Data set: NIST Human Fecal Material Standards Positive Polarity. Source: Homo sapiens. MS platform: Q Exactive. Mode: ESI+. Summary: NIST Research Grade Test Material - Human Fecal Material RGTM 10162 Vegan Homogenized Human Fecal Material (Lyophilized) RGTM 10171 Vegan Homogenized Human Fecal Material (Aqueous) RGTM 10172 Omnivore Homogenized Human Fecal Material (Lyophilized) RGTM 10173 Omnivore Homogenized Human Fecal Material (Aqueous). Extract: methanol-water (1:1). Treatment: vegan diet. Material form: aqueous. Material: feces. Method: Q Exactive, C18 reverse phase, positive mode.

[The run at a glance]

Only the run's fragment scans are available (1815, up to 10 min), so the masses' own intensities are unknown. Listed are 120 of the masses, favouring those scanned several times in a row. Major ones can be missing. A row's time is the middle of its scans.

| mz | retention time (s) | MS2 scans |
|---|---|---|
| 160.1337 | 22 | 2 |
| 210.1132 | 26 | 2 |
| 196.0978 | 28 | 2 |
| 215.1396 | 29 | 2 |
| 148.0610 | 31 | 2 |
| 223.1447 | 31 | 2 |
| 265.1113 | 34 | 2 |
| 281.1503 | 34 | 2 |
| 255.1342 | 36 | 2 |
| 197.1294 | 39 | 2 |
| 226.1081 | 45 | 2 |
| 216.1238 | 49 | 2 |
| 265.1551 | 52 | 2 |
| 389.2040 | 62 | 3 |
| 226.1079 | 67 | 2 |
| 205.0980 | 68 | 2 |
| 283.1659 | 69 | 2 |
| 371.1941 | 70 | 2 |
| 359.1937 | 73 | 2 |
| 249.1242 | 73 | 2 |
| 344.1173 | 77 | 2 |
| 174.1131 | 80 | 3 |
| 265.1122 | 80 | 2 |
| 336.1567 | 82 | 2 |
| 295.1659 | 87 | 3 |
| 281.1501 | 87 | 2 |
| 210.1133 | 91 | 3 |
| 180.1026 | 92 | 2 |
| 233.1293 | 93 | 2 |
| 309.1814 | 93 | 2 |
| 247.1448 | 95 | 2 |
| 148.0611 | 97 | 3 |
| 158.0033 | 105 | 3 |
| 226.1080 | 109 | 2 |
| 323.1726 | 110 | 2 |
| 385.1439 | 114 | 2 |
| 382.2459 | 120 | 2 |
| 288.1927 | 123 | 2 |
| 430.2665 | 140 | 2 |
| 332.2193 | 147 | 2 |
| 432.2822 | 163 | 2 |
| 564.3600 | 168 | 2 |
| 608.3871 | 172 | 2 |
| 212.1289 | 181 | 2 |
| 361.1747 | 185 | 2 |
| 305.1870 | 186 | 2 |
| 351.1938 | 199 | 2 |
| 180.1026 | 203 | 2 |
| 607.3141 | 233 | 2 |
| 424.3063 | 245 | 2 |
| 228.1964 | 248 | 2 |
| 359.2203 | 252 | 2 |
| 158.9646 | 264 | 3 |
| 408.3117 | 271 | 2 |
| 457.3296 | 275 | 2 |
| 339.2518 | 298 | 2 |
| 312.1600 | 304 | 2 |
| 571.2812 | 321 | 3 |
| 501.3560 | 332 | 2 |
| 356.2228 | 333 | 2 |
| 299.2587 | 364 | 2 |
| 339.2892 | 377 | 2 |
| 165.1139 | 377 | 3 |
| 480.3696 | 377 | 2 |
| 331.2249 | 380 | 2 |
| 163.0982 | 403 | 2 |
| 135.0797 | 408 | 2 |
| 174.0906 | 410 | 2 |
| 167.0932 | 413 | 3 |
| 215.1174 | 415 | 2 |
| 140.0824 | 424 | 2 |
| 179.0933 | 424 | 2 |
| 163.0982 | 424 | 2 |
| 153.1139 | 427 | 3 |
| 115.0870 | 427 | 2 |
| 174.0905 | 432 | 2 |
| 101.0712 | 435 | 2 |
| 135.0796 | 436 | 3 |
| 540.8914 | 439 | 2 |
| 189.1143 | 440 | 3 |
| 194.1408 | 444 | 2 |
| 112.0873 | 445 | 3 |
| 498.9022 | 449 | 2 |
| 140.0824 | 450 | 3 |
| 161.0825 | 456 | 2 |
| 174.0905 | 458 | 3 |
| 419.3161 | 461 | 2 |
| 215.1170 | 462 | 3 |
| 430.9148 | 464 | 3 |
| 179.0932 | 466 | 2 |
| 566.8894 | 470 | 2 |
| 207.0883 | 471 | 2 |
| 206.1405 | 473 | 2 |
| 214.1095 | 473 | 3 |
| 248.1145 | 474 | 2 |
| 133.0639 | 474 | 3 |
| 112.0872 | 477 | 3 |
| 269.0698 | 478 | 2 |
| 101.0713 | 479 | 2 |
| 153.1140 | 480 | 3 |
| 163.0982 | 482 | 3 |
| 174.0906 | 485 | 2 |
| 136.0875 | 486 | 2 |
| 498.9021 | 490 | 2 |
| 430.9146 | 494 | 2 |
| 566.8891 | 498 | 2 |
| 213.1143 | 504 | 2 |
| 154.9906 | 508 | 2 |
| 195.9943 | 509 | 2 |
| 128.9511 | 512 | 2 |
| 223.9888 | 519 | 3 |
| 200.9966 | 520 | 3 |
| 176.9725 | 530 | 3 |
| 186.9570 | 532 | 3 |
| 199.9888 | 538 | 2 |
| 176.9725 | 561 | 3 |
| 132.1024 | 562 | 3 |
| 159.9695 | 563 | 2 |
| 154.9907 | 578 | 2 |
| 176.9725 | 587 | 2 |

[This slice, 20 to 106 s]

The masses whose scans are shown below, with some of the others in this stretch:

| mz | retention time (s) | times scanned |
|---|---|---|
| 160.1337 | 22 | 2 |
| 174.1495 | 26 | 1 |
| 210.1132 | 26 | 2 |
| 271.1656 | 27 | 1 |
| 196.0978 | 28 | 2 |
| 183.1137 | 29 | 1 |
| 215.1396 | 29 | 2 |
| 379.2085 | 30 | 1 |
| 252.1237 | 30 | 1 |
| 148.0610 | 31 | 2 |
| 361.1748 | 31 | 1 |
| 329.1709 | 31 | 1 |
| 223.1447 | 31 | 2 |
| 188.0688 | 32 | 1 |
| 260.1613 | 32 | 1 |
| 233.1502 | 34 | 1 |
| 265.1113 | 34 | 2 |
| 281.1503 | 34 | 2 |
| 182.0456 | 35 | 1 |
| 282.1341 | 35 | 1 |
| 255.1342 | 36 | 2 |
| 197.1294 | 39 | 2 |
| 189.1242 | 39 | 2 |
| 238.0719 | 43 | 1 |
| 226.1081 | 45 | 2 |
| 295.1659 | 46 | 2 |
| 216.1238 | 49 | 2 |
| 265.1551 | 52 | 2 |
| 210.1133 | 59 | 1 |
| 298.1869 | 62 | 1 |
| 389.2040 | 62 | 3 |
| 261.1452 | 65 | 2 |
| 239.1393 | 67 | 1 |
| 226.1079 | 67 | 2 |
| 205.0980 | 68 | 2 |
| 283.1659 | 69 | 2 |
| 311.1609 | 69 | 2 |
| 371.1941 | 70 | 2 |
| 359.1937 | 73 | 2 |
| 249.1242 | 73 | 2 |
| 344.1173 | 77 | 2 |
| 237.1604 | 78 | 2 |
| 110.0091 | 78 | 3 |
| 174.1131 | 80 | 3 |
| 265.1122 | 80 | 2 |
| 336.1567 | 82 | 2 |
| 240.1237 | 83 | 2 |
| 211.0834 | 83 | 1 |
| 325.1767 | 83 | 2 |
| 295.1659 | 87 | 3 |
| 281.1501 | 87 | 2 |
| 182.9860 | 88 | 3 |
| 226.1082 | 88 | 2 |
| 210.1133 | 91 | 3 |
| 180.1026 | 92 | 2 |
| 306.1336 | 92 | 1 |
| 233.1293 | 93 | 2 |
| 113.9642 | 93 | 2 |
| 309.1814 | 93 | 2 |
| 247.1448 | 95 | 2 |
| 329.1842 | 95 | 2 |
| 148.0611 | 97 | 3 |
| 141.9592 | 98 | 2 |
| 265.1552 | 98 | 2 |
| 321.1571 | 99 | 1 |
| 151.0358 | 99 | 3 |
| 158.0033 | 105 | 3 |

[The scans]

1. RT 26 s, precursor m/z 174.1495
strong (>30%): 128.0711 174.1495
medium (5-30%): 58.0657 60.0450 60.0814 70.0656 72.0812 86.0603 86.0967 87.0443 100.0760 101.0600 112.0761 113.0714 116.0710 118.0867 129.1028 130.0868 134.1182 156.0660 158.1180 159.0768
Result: Ion formula C9H20NO2+; adduct and structure open.
Annotated peaks:
174.1495: C9H20NO2+ (precursor)
158.1180: C8H16NO2+
134.1182: C6H16NO2+
130.0868: C6H12NO2+
118.0867: C5H12NO2+
116.0710: C5H10NO2+
112.0761: C6H10NO+
101.0600: C5H9O2+
100.0760: C5H10NO+
87.0443: C4H7O2+
86.0967: C5H12N+
86.0603: C4H8NO+
72.0812: C4H10N+
70.0656: C4H8N+
60.0814: C3H10N+
60.0450: C2H6NO+
58.0657: C3H8N+

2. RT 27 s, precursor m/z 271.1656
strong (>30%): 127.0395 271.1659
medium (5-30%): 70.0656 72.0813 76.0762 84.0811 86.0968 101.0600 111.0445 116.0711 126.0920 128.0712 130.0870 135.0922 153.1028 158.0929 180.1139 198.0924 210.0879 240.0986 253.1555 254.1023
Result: Best ion formula, uncertain: C13H23N2O4+. Another ion of the same compound would help confirm this.
Annotated peaks:
271.1659: C13H23N2O4+ (precursor)
253.1555: C13H21N2O3+
153.1028: C8H13N2O+
135.0922: C8H11N2+
130.0870: C6H12NO2+
128.0712: C6H10NO2+
127.0395: C6H7O3+
126.0920: C7H12NO+
116.0711: C5H10NO2+
111.0445: C6H7O2+
101.0600: C5H9O2+
86.0968: C5H12N+
84.0811: C5H10N+
76.0762: C3H10NO+
72.0813: C4H10N+
70.0656: C4H8N+

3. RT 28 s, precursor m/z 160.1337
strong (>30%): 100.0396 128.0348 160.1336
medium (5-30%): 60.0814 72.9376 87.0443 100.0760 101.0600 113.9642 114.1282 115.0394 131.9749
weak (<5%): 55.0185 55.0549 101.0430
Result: Best ion formula, uncertain: C8H18NO2+. Much of the strong signal is not assigned to this ion.

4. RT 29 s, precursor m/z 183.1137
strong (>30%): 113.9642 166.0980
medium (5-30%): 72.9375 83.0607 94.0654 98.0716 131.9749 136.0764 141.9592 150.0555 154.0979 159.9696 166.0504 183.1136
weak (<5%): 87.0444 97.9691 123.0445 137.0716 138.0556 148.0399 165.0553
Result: Best ion formula, uncertain: C9H15N2O2+. This spectrum alone may not be enough to confirm it. Much of the strong signal is not assigned to this ion.

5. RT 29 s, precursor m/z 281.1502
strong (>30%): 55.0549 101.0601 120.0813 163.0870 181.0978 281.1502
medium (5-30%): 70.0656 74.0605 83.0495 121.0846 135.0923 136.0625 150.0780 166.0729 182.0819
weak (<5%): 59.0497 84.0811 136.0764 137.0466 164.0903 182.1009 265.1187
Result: Best ion formula, uncertain: C14H21N2O4+. Another ion of the same compound would help confirm this.
Annotated peaks:
281.1502: C14H21N2O4+ (precursor)
265.1187: C13H17N2O4+
182.0819: C9H12NO3+
181.0978: C9H13N2O2+
163.0870: C9H11N2O+
136.0764: C8H10NO+
135.0923: C8H11N2+
120.0813: C8H10N+
101.0601: C5H9O2+
84.0811: C5H10N+
83.0495: C5H7O+
74.0605: C3H8NO+
70.0656: C4H8N+
59.0497: C3H7O+
55.0549: C4H7+

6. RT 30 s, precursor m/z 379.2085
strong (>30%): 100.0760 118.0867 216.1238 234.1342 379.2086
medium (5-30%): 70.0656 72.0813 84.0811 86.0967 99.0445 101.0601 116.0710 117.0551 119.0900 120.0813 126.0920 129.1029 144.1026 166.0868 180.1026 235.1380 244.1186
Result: Best ion formula, uncertain: C16H31N2O8+.
Annotated peaks:
379.2086: C16H31N2O8+ (precursor)
244.1186: C11H18NO5+
234.1342: C10H20NO5+
216.1238: C10H18NO4+
180.1026: C10H14NO2+
166.0868: C9H12NO2+
144.1026: C7H14NO2+
129.1029: C6H13N2O+
126.0920: C7H12NO+
120.0813: C8H10N+
118.0867: C5H12NO2+
117.0551: C5H9O3+
116.0710: C5H10NO2+
101.0601: C5H9O2+
100.0760: C5H10NO+
99.0445: C5H7O2+
86.0967: C5H12N+
84.0811: C5H10N+
72.0813: C4H10N+
70.0656: C4H8N+

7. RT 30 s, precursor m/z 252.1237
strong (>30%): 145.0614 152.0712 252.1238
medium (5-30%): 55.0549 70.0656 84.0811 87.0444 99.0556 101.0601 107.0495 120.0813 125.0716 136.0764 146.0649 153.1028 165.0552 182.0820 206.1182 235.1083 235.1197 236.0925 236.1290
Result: Ion formula C13H18NO4+; adduct and structure open.
Annotated peaks:
252.1238: C13H18NO4+ (precursor)
236.0925: C12H14NO4+
206.1182: C12H16NO2+
182.0820: C9H12NO3+
165.0552: C9H9O3+
152.0712: C8H10NO2+
136.0764: C8H10NO+
120.0813: C8H10N+
107.0495: C7H7O+
101.0601: C5H9O2+
87.0444: C4H7O2+
84.0811: C5H10N+
70.0656: C4H8N+
55.0549: C4H7+

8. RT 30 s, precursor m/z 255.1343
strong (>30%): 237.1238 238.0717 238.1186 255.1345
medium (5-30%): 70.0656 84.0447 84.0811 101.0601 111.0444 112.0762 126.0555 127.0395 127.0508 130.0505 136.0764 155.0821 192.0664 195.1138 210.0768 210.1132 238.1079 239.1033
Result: Ion formula C12H19N2O4+; adduct and structure open. A better scan would help confirm this.
Annotated peaks:
255.1345: C12H19N2O4+ (precursor)
239.1033: C11H15N2O4+
238.1079: C12H16NO4+
237.1238: C12H17N2O3+
210.1132: C11H16NO3+
210.0768: C10H12NO4+
195.1138: C10H15N2O2+
192.0664: C10H10NO3+
155.0821: C7H11N2O2+
136.0764: C8H10NO+
130.0505: C5H8NO3+
127.0508: C5H7N2O2+
127.0395: C6H7O3+
126.0555: C6H8NO2+
112.0762: C6H10NO+
111.0444: C6H7O2+
101.0601: C5H9O2+
84.0811: C5H10N+
84.0447: C4H6NO+
70.0656: C4H8N+

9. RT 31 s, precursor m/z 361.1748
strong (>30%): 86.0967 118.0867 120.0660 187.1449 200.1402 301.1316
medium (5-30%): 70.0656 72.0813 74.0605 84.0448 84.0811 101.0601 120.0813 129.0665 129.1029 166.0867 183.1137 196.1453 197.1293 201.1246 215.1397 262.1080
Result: Low-mass fragments fit 129.1029 C6H13N2O+, 129.0665 C5H9N2O2+, 120.0813 C8H10N+, 120.0660 C4H10NO3+, 118.0867 C5H12NO2+, 101.0601 C5H9O2+, 86.0967 C5H12N+, 84.0811 C5H10N+, 84.0448 C4H6NO+, 74.0605 C3H8NO+, 72.0813 C4H10N+, 70.0656 C4H8N+.

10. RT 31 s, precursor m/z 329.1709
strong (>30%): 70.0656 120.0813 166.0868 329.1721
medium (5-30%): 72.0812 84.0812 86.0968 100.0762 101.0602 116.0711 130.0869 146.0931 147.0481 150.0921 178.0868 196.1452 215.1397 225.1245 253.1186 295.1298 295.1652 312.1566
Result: Best ion formula, uncertain: C15H25N2O6+. A better scan would help confirm this.
Annotated peaks:
329.1721: C15H25N2O6+ (precursor)
295.1298: C14H19N2O5+
253.1186: C12H17N2O4+
225.1245: C11H17N2O3+
215.1397: C10H19N2O3+
178.0868: C10H12NO2+
166.0868: C9H12NO2+
150.0921: C9H12NO+
130.0869: C6H12NO2+
120.0813: C8H10N+
116.0711: C5H10NO2+
101.0602: C5H9O2+
100.0762: C5H10NO+
86.0968: C5H12N+
84.0812: C5H10N+
72.0812: C4H10N+
70.0656: C4H8N+

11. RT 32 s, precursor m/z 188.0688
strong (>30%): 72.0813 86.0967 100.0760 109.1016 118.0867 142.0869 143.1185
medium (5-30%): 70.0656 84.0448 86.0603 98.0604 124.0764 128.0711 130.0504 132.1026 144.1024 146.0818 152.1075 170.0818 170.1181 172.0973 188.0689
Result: Ion formula C9H11NNaO2+; adduct and structure open. Another ion of the same compound would help confirm this. Much of the strong signal is not assigned to this ion.

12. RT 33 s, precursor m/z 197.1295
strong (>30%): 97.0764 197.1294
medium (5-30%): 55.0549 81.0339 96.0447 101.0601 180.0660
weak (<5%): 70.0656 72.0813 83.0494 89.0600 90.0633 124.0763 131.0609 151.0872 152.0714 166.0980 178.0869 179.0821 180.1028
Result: Best ion formula, uncertain: C10H17N2O2+.
Annotated peaks:
197.1294: C10H17N2O2+ (precursor)
180.1028: C10H14NO2+
152.0714: C8H10NO2+
151.0872: C8H11N2O+
131.0609: C8H7N2+
124.0763: C7H10NO+
101.0601: C5H9O2+
97.0764: C5H9N2+
96.0447: C5H6NO+
83.0494: C5H7O+
81.0339: C5H5O+
72.0813: C4H10N+
70.0656: C4H8N+
55.0549: C4H7+

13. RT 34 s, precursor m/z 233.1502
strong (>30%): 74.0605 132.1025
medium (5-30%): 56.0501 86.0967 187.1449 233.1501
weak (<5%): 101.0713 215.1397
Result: C10H21N2O4+; most likely C10H20N2O4 as [M+H]+. No structure assigned.
Annotated peaks:
233.1501: C10H21N2O4+ (precursor)
215.1397: C10H19N2O3+
187.1449: C9H19N2O2+
132.1025: C6H14NO2+
101.0713: C4H9N2O+
86.0967: C5H12N+
74.0605: C3H8NO+
56.0501: C3H6N+

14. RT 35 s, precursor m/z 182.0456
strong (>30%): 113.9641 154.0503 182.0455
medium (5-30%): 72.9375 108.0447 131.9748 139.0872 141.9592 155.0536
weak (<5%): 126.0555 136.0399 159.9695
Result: Best ion formula, uncertain: C8H8NO4+.
Annotated peaks:
182.0455: C8H8NO4+ (precursor)
154.0503: C7H8NO3+
136.0399: C7H6NO2+
126.0555: C6H8NO2+
108.0447: C6H6NO+

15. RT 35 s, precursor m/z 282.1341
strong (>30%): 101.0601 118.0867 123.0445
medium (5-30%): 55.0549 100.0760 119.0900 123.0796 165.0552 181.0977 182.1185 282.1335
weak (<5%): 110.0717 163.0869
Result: Best ion formula, uncertain: C14H20NO5+.
Annotated peaks:
282.1335: C14H20NO5+ (precursor)
182.1185: C10H16NO2+
165.0552: C9H9O3+
123.0445: C7H7O2+
118.0867: C5H12NO2+
101.0601: C5H9O2+
100.0760: C5H10NO+
55.0549: C4H7+
Structure candidates for C14H19NO5 [M+H]+, most likely first:
CC(C)C(NC(=O)CCc1ccc(O)c(O)c1)C(=O)O (in silico) 0.11
other 0.89

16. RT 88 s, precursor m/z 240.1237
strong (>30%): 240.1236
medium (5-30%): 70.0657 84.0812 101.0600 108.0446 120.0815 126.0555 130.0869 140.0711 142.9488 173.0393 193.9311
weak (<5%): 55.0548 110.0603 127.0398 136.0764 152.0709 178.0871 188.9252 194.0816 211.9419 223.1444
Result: Best ion formula, uncertain: C12H18NO4+.
Annotated peaks:
240.1236: C12H18NO4+ (precursor)
194.0816: C10H12NO3+
178.0871: C10H12NO2+
152.0709: C8H10NO2+
140.0711: C7H10NO2+
136.0764: C8H10NO+
130.0869: C6H12NO2+
127.0398: C6H7O3+
126.0555: C6H8NO2+
120.0815: C8H10N+
110.0603: C6H8NO+
108.0446: C6H6NO+
101.0600: C5H9O2+
84.0812: C5H10N+
70.0657: C4H8N+
55.0548: C4H7+
Structure candidates for C12H17NO4 [M+H]+, most likely first:
1-O-tert-butyl 3-O-methyl 2-methylpyrrole-1,3-dicarboxylate, COC(=O)c1ccn(C(=O)OC(C)(C)C)c1C 0.07
Nc1ccc2c(c1)OCCOCCOCCO2 0.05
other 0.88

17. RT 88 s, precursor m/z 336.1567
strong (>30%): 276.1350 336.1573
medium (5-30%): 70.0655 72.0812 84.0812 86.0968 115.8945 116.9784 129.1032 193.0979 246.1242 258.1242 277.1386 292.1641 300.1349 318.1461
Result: C16H22N3O5+; most likely C16H21N3O5 as [M+H]+. No structure assigned. A better scan would help confirm this.
Annotated peaks:
336.1573: C16H22N3O5+ (precursor)
318.1461: C16H20N3O4+
300.1349: C16H18N3O3+
276.1350: C14H18N3O3+
258.1242: C14H16N3O2+
246.1242: C13H16N3O2+
193.0979: C10H13N2O2+
129.1032: C6H13N2O+
86.0968: C5H12N+
84.0812: C5H10N+
72.0812: C4H10N+
70.0655: C4H8N+

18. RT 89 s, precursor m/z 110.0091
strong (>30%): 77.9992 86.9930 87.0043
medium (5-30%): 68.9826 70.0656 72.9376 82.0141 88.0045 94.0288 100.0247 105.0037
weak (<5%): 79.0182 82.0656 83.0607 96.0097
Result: Likely magnesium adduct ion: MgC3H4NO2+.

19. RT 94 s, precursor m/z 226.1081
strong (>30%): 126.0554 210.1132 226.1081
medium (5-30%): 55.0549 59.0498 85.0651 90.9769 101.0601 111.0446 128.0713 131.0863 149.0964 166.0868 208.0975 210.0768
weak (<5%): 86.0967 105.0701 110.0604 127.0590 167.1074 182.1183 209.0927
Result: C11H16NO4+; most likely C11H15NO4 as [M+H]+. No structure assigned.
Annotated peaks:
226.1081: C11H16NO4+ (precursor)
210.0768: C10H12NO4+
208.0975: C11H14NO3+
182.1183: C10H16NO2+
167.1074: C10H15O2+
166.0868: C9H12NO2+
149.0964: C10H13O+
131.0863: C10H11+
128.0713: C6H10NO2+
126.0554: C6H8NO2+
111.0446: C6H7O2+
110.0604: C6H8NO+
105.0701: C8H9+
101.0601: C5H9O2+
86.0967: C5H12N+
85.0651: C5H9O+
59.0498: C3H7O+
55.0549: C4H7+

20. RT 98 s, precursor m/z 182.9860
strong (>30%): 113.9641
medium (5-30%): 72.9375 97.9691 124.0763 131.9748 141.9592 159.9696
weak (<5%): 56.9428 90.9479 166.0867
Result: Likely inorganic or metal-containing ion.

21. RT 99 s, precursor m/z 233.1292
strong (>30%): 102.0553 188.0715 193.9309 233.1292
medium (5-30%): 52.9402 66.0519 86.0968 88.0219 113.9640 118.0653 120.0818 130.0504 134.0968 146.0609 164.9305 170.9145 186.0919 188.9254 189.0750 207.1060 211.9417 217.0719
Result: Tentatively 2-(dimethylamino)-3-(1H-indol-3-yl)propanoic acid, CN(C)C(Cc1c[nH]c2ccccc12)C(=O)O (C13H16N2O2, [M+H]+). Class: Indoles and derivatives.
Annotated peaks:
233.1292: C13H17N2O2+ (precursor)
188.0715: C11H10NO2+
186.0919: C12H12NO+
146.0609: C9H8NO+
134.0968: C9H12N+
120.0818: C8H10N+
118.0653: C8H8N+
102.0553: C4H8NO2+
86.0968: C5H12N+
Structure candidates for C13H16N2O2 [M+H]+, most likely first:
2-(dimethylamino)-3-(1H-indol-3-yl)propanoic acid, CN(C)C(Cc1c[nH]c2ccccc12)C(=O)O 0.68
other 0.32

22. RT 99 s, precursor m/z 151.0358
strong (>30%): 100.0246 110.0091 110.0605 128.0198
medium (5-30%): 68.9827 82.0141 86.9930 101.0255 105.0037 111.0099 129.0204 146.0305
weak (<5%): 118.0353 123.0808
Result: Likely magnesium adduct ion: MgC5H7N2O2+. A better scan would help confirm this.

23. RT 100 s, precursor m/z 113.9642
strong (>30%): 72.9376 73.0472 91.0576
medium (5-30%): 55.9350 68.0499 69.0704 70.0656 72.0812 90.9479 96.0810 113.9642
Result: Likely iron adduct ion: FeC2H4NO+.

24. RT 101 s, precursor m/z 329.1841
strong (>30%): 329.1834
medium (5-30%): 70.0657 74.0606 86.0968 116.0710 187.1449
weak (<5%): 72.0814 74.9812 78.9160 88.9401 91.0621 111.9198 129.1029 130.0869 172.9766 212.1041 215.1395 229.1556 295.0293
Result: Low-mass fragments fit 130.0869 C6H12NO2+, 129.1029 C6H13N2O+, 116.0710 C5H10NO2+, 86.0968 C5H12N+, 74.0606 C3H8NO+, 72.0814 C4H10N+, 70.0657 C4H8N+.

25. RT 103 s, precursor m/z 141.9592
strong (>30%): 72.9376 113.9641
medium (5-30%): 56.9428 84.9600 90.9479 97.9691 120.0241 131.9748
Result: Likely inorganic or metal-containing ion.

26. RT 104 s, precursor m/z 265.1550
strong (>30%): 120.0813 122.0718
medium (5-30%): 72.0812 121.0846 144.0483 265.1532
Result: Likely Phenylalanylvaline, CC(C)C(NC(=O)C(N)Cc1ccccc1)C(=O)O or a close isomer (C14H20N2O3, [M+H]+).
Annotated peaks:
265.1532: C14H21N2O3+ (precursor)
120.0813: C8H10N+
72.0812: C4H10N+

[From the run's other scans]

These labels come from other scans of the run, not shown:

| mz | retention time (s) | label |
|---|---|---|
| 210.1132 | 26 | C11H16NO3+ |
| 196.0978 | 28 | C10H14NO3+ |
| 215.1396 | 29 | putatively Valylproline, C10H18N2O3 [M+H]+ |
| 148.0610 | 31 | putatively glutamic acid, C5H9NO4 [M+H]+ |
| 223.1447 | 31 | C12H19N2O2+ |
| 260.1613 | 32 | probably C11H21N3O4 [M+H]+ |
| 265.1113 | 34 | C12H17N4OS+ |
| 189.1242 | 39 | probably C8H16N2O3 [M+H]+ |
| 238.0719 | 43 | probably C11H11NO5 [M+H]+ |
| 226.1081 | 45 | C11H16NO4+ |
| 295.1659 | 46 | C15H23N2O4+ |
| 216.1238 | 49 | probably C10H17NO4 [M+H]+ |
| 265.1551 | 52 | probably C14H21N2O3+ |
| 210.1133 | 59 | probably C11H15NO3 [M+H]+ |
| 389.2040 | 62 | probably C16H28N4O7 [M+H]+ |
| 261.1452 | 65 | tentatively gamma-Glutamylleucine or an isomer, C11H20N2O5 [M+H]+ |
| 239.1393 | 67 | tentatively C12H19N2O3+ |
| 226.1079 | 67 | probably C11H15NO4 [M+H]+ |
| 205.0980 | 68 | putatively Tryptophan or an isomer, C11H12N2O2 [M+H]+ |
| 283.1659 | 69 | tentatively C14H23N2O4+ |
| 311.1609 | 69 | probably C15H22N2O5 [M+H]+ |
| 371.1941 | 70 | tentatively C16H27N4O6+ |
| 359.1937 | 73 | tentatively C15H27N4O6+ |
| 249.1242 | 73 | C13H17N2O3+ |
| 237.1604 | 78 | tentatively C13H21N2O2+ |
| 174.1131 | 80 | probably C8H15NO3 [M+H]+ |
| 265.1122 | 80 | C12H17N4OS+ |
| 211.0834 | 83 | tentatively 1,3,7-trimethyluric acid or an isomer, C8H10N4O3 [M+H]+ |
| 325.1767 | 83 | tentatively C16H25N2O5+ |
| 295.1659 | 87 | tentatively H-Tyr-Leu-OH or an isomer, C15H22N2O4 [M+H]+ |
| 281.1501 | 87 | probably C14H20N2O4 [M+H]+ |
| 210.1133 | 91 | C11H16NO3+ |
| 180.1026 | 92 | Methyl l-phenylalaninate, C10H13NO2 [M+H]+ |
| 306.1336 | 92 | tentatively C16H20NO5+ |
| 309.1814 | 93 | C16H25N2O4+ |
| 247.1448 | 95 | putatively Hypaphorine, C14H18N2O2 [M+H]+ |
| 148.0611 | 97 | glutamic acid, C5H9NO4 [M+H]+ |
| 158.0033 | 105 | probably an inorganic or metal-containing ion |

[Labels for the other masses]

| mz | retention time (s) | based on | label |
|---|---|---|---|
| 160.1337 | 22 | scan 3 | tentatively C8H18NO2+ (the spectrum may be mixed) |
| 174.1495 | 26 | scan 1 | C9H20NO2+ |
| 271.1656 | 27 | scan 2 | tentatively C13H23N2O4+ |
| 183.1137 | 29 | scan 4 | tentatively C9H15N2O2+ (the spectrum may be mixed) |
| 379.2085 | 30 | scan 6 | tentatively C16H31N2O8+ |
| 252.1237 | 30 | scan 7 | C13H18NO4+ |
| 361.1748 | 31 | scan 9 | unlabelled |
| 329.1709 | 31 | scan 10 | tentatively C15H25N2O6+ |
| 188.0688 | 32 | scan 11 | probably C9H11NNaO2+ (the spectrum may be mixed) |
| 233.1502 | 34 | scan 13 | probably C10H20N2O4 [M+H]+ |
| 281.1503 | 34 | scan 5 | tentatively C14H21N2O4+ |
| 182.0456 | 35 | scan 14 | tentatively C8H8NO4+ |
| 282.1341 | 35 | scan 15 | tentatively C14H20NO5+ |
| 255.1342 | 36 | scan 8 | probably C12H19N2O4+ |
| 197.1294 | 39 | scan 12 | tentatively C10H17N2O2+ |
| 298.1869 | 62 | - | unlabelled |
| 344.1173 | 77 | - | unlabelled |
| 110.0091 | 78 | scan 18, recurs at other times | probably a magnesium adduct ion (perhaps background, or a peak's tail) |
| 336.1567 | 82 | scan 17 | probably C16H21N3O5 [M+H]+ |
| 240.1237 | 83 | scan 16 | tentatively C12H18NO4+ |
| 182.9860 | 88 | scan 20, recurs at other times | probably an inorganic or metal-containing ion (perhaps background, or a peak's tail) |
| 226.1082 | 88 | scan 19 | probably C11H15NO4 [M+H]+ |
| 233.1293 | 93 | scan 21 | tentatively 2-(dimethylamino)-3-(1H-indol-3-yl)propanoic acid, C13H16N2O2 [M+H]+ |
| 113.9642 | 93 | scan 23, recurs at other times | probably an iron adduct ion (perhaps background, or a peak's tail) |
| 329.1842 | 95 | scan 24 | unlabelled |
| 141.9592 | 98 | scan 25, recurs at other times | probably an inorganic or metal-containing ion (perhaps background, or a peak's tail) |
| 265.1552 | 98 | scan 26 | likely Phenylalanylvaline or an isomer, C14H20N2O3 [M+H]+ |
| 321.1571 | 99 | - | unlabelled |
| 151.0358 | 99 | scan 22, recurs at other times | probably a magnesium adduct ion (perhaps background, or a peak's tail) |